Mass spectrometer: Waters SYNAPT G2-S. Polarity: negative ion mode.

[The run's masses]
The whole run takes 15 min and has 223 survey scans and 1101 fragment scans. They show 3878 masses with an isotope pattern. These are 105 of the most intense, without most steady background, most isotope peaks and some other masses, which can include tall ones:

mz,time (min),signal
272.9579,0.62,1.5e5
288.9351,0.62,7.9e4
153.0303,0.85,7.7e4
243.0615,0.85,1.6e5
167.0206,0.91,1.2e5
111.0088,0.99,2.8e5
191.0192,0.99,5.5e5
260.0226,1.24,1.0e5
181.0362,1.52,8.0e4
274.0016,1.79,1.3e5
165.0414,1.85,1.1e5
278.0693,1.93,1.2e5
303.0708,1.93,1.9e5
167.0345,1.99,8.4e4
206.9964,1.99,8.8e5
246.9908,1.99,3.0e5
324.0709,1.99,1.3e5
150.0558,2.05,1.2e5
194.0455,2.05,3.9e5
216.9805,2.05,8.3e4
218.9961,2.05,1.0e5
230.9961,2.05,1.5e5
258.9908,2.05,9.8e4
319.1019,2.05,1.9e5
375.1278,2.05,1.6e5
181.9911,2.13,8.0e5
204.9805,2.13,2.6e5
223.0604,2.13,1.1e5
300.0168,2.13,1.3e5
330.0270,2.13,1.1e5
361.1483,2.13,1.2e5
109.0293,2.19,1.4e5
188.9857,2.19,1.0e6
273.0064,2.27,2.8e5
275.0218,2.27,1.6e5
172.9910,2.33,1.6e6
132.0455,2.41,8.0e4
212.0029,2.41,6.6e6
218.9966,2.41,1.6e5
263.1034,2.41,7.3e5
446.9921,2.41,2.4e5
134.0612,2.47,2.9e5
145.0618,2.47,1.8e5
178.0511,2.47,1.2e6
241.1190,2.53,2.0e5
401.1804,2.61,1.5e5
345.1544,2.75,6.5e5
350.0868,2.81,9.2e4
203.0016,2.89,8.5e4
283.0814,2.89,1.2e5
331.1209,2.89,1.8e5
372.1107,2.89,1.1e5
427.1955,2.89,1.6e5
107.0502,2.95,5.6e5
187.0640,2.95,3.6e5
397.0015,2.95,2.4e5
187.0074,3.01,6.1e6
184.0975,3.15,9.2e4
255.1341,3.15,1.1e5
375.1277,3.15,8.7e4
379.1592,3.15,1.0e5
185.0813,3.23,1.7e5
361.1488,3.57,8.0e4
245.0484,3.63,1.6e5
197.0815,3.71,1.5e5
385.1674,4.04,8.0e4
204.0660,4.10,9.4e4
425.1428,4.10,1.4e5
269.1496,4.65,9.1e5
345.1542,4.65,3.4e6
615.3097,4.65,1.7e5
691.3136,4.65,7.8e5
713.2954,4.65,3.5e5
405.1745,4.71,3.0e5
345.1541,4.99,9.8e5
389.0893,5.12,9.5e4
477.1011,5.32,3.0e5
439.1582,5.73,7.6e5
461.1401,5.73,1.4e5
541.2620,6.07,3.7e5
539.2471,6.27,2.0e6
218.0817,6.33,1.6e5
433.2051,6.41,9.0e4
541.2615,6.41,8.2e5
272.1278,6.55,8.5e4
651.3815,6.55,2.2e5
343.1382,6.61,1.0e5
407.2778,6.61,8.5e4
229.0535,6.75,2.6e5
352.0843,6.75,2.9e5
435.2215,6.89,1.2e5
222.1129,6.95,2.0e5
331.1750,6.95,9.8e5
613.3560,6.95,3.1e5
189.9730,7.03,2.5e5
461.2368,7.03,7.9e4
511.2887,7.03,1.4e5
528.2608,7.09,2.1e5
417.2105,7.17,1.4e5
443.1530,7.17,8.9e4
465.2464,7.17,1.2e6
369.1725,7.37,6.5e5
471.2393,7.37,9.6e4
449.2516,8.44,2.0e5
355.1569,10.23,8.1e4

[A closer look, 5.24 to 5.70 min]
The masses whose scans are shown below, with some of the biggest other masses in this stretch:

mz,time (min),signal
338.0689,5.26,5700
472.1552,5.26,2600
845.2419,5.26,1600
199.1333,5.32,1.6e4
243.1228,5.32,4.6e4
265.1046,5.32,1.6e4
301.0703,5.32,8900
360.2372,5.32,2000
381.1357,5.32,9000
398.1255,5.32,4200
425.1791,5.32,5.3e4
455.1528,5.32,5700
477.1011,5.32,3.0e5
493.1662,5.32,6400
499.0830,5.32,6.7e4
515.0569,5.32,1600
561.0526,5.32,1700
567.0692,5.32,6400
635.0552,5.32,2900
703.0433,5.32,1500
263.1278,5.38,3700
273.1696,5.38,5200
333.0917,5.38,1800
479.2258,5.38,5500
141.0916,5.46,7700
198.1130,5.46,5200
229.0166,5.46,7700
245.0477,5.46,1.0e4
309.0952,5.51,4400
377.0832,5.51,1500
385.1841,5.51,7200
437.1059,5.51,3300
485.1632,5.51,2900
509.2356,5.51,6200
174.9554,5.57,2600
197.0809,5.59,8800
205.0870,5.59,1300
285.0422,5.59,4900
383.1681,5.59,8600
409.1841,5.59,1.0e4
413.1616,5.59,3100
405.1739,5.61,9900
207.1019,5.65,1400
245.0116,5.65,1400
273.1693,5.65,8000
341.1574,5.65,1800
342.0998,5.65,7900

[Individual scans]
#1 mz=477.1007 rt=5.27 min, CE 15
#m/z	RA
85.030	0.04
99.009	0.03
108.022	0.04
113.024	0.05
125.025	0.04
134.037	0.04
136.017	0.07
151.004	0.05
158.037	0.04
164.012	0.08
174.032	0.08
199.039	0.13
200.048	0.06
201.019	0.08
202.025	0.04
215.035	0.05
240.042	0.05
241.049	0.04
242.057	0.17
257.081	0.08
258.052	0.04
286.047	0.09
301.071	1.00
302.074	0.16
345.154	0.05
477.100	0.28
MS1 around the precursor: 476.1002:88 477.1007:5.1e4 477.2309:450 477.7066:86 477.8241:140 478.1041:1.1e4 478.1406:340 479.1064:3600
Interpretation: C22H21O12-; most likely C22H22O12 as [M-H]-. No structure assigned. This scan alone may not settle the call. Confidence 0.87.
Peak formulas, by exact mass: m/z 85.030 C4H5O2-; m/z 113.024 C5H5O3-; m/z 125.025 C6H5O3-; m/z 199.039 C12H7O3-; m/z 215.035 C12H7O4-; m/z 241.049 C14H9O4-; m/z 257.081 C15H13O4-; m/z 301.071 C16H13O6- (loss of C6H8O6); m/z 477.100 C22H21O12- (precursor)

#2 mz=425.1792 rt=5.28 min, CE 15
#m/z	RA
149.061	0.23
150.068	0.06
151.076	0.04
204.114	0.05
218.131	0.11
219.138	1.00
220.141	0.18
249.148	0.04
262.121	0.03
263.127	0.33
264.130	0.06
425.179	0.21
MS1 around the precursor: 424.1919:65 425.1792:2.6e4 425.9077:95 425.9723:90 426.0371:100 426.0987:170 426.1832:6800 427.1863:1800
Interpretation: Best ion formula, uncertain: C21H29O9-. This scan alone may not settle the call. Confidence 0.85.
Peak formulas, by exact mass: m/z 149.061 C9H9O2-; m/z 151.076 C9H11O2-; m/z 219.138 C14H19O2-; m/z 263.127 C15H19O4- (loss of C6H10O5); m/z 425.179 C21H29O9- (precursor)

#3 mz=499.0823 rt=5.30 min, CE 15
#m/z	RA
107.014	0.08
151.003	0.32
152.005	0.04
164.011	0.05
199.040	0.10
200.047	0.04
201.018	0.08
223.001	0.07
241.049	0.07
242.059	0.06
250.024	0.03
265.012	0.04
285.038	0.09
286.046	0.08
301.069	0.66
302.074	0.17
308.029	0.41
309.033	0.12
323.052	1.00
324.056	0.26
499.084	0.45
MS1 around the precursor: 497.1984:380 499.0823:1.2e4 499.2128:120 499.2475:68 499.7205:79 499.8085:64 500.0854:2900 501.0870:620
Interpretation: Elutes with scan 1, and together they fit one molecule, C22H22O12, as [M-H]- there and [M+Na-2H]- here. That would make the ion C22H20NaO12-.
Peak formulas, by exact mass: m/z 199.040 C12H7O3-; m/z 323.052 C16H12NaO6- (loss of C6H8O6); m/z 499.084 C22H20NaO12- (precursor)

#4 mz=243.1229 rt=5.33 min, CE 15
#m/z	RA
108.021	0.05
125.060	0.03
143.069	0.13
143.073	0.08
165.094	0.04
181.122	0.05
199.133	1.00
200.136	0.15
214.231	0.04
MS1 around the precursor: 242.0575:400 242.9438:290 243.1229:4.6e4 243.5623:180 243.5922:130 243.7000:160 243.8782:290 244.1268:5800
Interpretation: C12H19O5-; most likely C12H20O5 as [M-H]-. No structure assigned. Confidence 0.92.
Peak formulas, by exact mass: m/z 181.122 C11H17O2- (loss of CH2O3); m/z 199.133 C11H19O3- (loss of CO2)
Structure candidates for C12H20O5 [M-H]-, most likely first: 6-[5-(carboxymethyl)oxolan-2-yl]hexanoic acid, O=C(O)CCCCCC1CCC(CC(=O)O)O1 0.30; not listed 0.70

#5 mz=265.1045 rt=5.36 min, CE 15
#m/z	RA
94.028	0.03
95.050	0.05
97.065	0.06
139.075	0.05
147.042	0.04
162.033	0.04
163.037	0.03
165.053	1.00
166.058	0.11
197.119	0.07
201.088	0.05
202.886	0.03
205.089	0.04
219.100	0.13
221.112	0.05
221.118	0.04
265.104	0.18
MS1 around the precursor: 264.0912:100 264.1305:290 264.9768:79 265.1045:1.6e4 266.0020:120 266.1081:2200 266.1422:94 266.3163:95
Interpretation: Comes out with scan 4, and together they fit one molecule, C12H20O5, as [M-H]- there and [M+Na-2H]- here. The ion is then C12H18NaO5-.
Peak formulas, by exact mass: m/z 95.050 C6H7O- (loss of C6H11NaO4); m/z 97.065 C6H9O- (loss of C6H9NaO4); m/z 139.075 C6H12NaO2- (loss of C6H6O3); m/z 165.053 C7H10NaO3- (loss of C5H8O2); m/z 197.119 C11H17O3- (loss of CHNaO2); m/z 219.100 C11H16NaO3- (loss of CH2O2); m/z 265.104 C12H18NaO5- (precursor)

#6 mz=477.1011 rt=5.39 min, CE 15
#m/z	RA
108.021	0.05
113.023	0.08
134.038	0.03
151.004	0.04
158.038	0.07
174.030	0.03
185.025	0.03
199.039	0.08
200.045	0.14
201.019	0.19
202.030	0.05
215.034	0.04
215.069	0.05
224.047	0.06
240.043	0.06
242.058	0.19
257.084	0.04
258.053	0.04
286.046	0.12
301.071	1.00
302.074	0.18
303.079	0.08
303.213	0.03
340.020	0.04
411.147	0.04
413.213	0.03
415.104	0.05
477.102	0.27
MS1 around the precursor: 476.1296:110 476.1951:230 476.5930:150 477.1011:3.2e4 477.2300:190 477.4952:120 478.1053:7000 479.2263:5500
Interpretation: C22H21O12-; most likely C22H22O12 as [M-H]-. No structure assigned. Confidence 0.90.
Peak formulas, by exact mass: m/z 113.023 C5H5O3-; m/z 199.039 C12H7O3-; m/z 215.069 C13H11O3-; m/z 301.071 C16H13O6- (loss of C6H8O6); m/z 415.104 C21H19O9- (loss of CH2O3); m/z 477.102 C22H21O12- (precursor)
Structure candidates for C22H22O12 [M-H]-, most likely first: Hesperetin 7-O-glucuronide, COc1ccc(C2CC(=O)c3c(O)cc(OC4OC(C(=O)O)C(O)C(O)C4O)cc3O2)cc1O 0.10; not listed 0.90

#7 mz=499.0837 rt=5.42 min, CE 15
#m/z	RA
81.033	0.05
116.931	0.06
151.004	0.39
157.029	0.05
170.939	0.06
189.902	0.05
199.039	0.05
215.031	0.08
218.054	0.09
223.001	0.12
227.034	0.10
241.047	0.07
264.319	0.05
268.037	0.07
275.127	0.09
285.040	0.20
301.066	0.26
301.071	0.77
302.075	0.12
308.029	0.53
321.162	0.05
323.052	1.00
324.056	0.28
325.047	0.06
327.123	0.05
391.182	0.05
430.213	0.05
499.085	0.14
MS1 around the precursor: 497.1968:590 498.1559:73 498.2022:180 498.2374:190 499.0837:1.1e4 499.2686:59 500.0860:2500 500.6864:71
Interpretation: Comes out with scan 1, and together they fit one molecule, C22H22O12, as [M-H]- there and [M+Na-2H]- here. That would make the ion C22H20NaO12-.
Peak formulas, by exact mass: m/z 215.031 C10H8NaO4-; m/z 227.034 C13H7O4-; m/z 241.047 C12H10NaO4-; m/z 285.040 C15H9O6-; m/z 323.052 C16H12NaO6- (loss of C6H8O6); m/z 499.085 C22H20NaO12- (precursor)

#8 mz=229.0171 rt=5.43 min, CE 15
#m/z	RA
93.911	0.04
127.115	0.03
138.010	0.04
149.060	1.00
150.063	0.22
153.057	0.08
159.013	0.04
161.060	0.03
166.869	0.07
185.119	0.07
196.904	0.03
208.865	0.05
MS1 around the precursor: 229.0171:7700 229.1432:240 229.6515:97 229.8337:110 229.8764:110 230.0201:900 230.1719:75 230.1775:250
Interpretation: C9H9O5S-; most likely C9H10O5S as [M-H]-. No structure assigned. This scan alone may not settle the call. Confidence 0.93.
Peak formulas, by exact mass: m/z 149.060 C9H9O2- (loss of SO3); m/z 159.013 C6H7O3S- (loss of C3H2O2)
Structure candidates for C9H10O5S [M-H]-, most likely first: [2-hydroxy-5-(prop-2-en-1-yl)phenyl]oxidanesulfonic acid, C=CCc1ccc(O)c(OS(=O)(=O)O)c1 0.13; 4-allylpyrocatechol sulfate, C=CCc1ccc(OS(=O)(=O)O)c(O)c1 0.06; not listed 0.81

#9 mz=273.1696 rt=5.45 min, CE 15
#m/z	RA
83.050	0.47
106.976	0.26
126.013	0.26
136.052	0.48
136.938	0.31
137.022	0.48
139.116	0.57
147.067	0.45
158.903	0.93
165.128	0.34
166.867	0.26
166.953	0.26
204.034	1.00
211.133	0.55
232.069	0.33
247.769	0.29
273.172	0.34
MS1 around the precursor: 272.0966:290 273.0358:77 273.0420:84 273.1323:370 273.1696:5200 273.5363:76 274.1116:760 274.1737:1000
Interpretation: Ion formula C14H25O5-; adduct and structure open. This scan alone may not settle the call. Much of the strong signal is not assigned to this ion.

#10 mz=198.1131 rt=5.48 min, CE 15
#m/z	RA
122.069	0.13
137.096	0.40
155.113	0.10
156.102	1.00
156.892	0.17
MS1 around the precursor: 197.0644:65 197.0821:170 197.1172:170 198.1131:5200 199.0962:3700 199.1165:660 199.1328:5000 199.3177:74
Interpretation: C10H16NO3-; most likely C10H17NO3 as [M-H]-. No structure assigned. Confidence 0.90.
Peak formulas, by exact mass: m/z 137.096 C9H13O- (loss of CH3NO2); m/z 156.102 C8H14NO2- (loss of C2H2O)

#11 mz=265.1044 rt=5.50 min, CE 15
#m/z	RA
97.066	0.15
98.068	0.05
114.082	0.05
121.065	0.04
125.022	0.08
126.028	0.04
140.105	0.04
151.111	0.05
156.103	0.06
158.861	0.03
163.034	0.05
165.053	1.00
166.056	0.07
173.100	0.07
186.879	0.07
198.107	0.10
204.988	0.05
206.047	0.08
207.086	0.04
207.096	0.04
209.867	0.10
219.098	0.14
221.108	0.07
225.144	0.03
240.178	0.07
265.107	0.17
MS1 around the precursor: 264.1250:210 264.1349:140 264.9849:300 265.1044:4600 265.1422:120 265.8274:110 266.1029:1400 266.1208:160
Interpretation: Appears at about the same time as scan 4, and the two masses fit one molecule, C12H20O5, as [M-H]- there and [M+Na-2H]- here. So this ion is probably C12H18NaO5-.
Peak formulas, by exact mass: m/z 97.066 C6H9O- (loss of C6H9NaO4); m/z 125.022 C4H6NaO3- (loss of C8H12O2); m/z 151.111 C8H16NaO- (loss of C4H2O4); m/z 165.053 C7H10NaO3- (loss of C5H8O2); m/z 219.098 C11H16NaO3- (loss of CH2O2); m/z 265.107 C12H18NaO5- (precursor)

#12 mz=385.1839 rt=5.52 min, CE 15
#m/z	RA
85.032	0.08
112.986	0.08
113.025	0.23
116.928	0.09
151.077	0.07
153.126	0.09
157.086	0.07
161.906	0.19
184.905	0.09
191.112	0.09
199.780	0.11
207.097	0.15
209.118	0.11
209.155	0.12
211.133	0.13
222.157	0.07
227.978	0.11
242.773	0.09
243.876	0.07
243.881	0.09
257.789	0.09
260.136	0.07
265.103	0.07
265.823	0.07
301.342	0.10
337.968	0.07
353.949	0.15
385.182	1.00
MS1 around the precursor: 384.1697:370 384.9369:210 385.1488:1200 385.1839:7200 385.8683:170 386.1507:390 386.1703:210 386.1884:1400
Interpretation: Best ion formula, uncertain: C17H28F3O6-. Another ion of the same compound would help confirm this.

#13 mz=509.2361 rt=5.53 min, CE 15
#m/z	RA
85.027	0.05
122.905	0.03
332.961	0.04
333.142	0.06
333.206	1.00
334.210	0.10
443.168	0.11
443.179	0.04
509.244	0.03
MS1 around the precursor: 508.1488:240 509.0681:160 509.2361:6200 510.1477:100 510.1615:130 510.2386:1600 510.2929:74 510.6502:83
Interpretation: Losses from the precursor: C6H8O6 to 333.206. Ranked ion formulas (unconfirmed): C21H37N2O12- 0.09.

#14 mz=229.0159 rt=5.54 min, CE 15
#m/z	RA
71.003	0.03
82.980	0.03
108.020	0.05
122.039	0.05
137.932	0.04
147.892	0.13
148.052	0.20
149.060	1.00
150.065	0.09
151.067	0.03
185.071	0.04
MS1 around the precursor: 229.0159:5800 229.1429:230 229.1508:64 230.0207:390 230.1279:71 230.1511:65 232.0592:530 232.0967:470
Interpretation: C9H9O5S-; most likely C9H10O5S as [M-H]-. No structure assigned. This scan alone may not settle the call. Confidence 0.92.
Peak formulas, by exact mass: m/z 149.060 C9H9O2- (loss of SO3)
Structure candidates for C9H10O5S [M-H]-, most likely first: [2-hydroxy-5-(prop-2-en-1-yl)phenyl]oxidanesulfonic acid, C=CCc1ccc(O)c(OS(=O)(=O)O)c1 0.13; 4-allylpyrocatechol sulfate, C=CCc1ccc(OS(=O)(=O)O)c(O)c1 0.06; not listed 0.81

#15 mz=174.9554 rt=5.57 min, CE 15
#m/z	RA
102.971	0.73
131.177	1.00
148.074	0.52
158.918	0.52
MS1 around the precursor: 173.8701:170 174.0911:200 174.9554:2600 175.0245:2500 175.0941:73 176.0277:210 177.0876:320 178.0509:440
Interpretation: Best ion formula, uncertain: CH5O6P2-. This scan alone may not settle the call. Much of the strong signal is not assigned to this ion. The spectrum may be mixed.

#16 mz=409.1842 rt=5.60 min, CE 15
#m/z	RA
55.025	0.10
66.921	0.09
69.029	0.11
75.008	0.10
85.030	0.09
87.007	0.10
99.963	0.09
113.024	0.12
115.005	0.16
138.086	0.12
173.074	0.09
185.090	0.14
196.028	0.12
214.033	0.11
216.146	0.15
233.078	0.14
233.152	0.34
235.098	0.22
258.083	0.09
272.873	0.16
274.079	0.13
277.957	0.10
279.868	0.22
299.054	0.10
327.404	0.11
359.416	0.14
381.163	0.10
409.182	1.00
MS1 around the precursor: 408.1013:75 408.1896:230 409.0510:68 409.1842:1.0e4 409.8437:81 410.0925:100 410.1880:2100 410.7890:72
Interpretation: Best ion formula, uncertain: C21H29O8-. This scan alone may not settle the call. Much of the strong signal is not assigned to this ion.

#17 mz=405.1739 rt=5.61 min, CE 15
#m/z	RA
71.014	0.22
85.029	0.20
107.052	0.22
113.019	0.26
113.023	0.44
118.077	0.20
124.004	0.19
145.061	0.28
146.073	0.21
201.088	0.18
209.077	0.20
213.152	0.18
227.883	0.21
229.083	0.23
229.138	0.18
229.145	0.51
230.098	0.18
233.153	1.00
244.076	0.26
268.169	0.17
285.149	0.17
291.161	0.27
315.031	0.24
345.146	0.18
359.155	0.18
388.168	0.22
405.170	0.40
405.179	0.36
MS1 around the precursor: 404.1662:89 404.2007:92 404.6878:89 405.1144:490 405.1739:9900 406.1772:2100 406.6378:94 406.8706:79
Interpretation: Not annotated.

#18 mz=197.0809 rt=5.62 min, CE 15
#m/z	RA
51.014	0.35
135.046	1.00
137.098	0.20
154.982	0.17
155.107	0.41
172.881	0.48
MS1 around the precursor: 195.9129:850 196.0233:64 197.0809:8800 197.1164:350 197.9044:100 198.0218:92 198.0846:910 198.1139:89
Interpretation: Best ion formula, uncertain: C10H13O4-. Much of the strong signal is not assigned to this ion.

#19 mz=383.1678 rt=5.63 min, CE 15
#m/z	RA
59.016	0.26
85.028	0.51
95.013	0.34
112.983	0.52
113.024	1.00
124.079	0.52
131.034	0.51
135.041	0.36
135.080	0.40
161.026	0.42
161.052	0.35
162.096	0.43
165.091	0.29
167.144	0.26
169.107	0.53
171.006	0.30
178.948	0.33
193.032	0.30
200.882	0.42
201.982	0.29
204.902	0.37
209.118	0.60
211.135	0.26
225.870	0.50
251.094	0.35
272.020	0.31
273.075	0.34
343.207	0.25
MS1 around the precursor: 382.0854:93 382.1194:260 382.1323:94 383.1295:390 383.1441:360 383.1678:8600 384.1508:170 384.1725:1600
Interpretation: Best ion formula, uncertain: C19H27O8-. This scan alone may not settle the call. Much of the strong signal is not assigned to this ion.

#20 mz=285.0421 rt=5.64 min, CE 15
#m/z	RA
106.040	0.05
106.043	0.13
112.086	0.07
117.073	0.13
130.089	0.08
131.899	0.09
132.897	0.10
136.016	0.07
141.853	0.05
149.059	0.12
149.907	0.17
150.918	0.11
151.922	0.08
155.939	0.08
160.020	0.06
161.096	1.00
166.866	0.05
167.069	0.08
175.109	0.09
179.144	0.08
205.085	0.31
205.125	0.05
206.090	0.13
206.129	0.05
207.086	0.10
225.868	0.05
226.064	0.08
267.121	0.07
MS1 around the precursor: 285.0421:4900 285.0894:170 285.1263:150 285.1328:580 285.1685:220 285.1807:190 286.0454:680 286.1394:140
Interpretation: C12H13O6S-; most likely C12H14O6S as [M-H]-. No structure assigned. This scan alone may not settle the call. Confidence 0.89.
Peak formulas, by exact mass: m/z 161.096 C11H13O- (loss of CO5S); m/z 205.085 C12H13O3- (loss of SO3)
Structure candidates for C12H14O6S [M-H]-, most likely first: CC(C)=CCc1cc(C(=O)O)ccc1OS(=O)(=O)O (in silico) 0.14; not listed 0.86

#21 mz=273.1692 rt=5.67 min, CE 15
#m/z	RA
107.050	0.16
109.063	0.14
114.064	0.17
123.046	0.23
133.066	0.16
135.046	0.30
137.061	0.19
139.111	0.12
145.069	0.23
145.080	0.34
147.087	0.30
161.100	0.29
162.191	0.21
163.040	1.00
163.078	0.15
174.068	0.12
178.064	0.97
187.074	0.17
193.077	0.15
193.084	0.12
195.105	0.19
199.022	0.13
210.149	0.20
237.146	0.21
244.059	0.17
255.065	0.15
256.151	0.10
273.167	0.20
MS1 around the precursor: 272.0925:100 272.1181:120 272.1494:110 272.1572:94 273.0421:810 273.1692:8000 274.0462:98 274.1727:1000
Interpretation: Ion formula C14H25O5-; adduct and structure open. This scan alone may not settle the call. Much of the strong signal is not assigned to this ion.

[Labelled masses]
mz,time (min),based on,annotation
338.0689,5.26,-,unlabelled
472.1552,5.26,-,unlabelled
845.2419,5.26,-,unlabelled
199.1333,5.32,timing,probably an in-source fragment of the molecule that gives 243.1228 (C12H20O5)
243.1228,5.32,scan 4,probably C12H20O5 [M-H]-
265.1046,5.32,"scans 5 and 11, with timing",probably [M+Na-2H]- of the molecule that gives 243.1228 (C12H20O5)
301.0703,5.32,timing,probably an in-source fragment of the molecule that gives 477.1011 (C22H22O12)
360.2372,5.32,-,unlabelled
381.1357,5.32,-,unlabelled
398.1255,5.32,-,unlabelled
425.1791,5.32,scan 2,tentatively C21H29O9-
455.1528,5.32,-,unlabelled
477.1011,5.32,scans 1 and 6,probably C22H22O12 [M-H]-
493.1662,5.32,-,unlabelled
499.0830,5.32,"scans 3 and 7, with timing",probably [M+Na-2H]- of the molecule that gives 477.1011 (C22H22O12)
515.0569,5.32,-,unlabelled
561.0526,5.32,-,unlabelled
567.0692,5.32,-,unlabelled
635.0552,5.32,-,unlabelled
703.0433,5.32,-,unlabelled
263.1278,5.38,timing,probably an in-source fragment of the molecule that gives 425.1791 (tentatively C21H29O9-)
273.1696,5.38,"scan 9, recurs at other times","probably C14H25O5- (the spectrum may be mixed) (perhaps background, or a peak's tail)"
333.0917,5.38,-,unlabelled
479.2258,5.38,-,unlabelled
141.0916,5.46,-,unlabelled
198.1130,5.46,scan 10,probably C10H17NO3 [M-H]-
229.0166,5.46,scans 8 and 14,probably C9H10O5S [M-H]-
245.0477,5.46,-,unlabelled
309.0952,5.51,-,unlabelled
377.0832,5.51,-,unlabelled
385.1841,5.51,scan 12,tentatively C17H28F3O6-
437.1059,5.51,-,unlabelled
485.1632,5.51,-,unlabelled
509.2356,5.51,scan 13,unlabelled
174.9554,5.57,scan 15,tentatively CH5O6P2- (the spectrum may be mixed)
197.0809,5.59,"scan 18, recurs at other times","tentatively C10H13O4- (the spectrum may be mixed) (perhaps background, or a peak's tail)"
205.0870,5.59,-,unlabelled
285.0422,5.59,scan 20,probably C12H14O6S [M-H]-
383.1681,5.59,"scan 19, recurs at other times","tentatively C19H27O8- (the spectrum may be mixed) (perhaps background, or a peak's tail)"
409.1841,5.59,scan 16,tentatively C21H29O8- (the spectrum may be mixed)
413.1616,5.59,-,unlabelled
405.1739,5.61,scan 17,unlabelled
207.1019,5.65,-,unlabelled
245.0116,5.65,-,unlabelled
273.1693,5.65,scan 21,probably C14H25O5- (the spectrum may be mixed)
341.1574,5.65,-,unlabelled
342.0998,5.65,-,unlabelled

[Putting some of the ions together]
- At 5.32 min, 3 masses probably come from one molecule, C22H22O12: 477.1011 [M-H]-, 499.0830 [M+Na-2H]- and 301.0703 fragment.
- At 5.32 min, 3 masses probably come from one molecule, C12H20O5: 243.1228 [M-H]-, 265.1046 [M+Na-2H]- and 199.1333 fragment.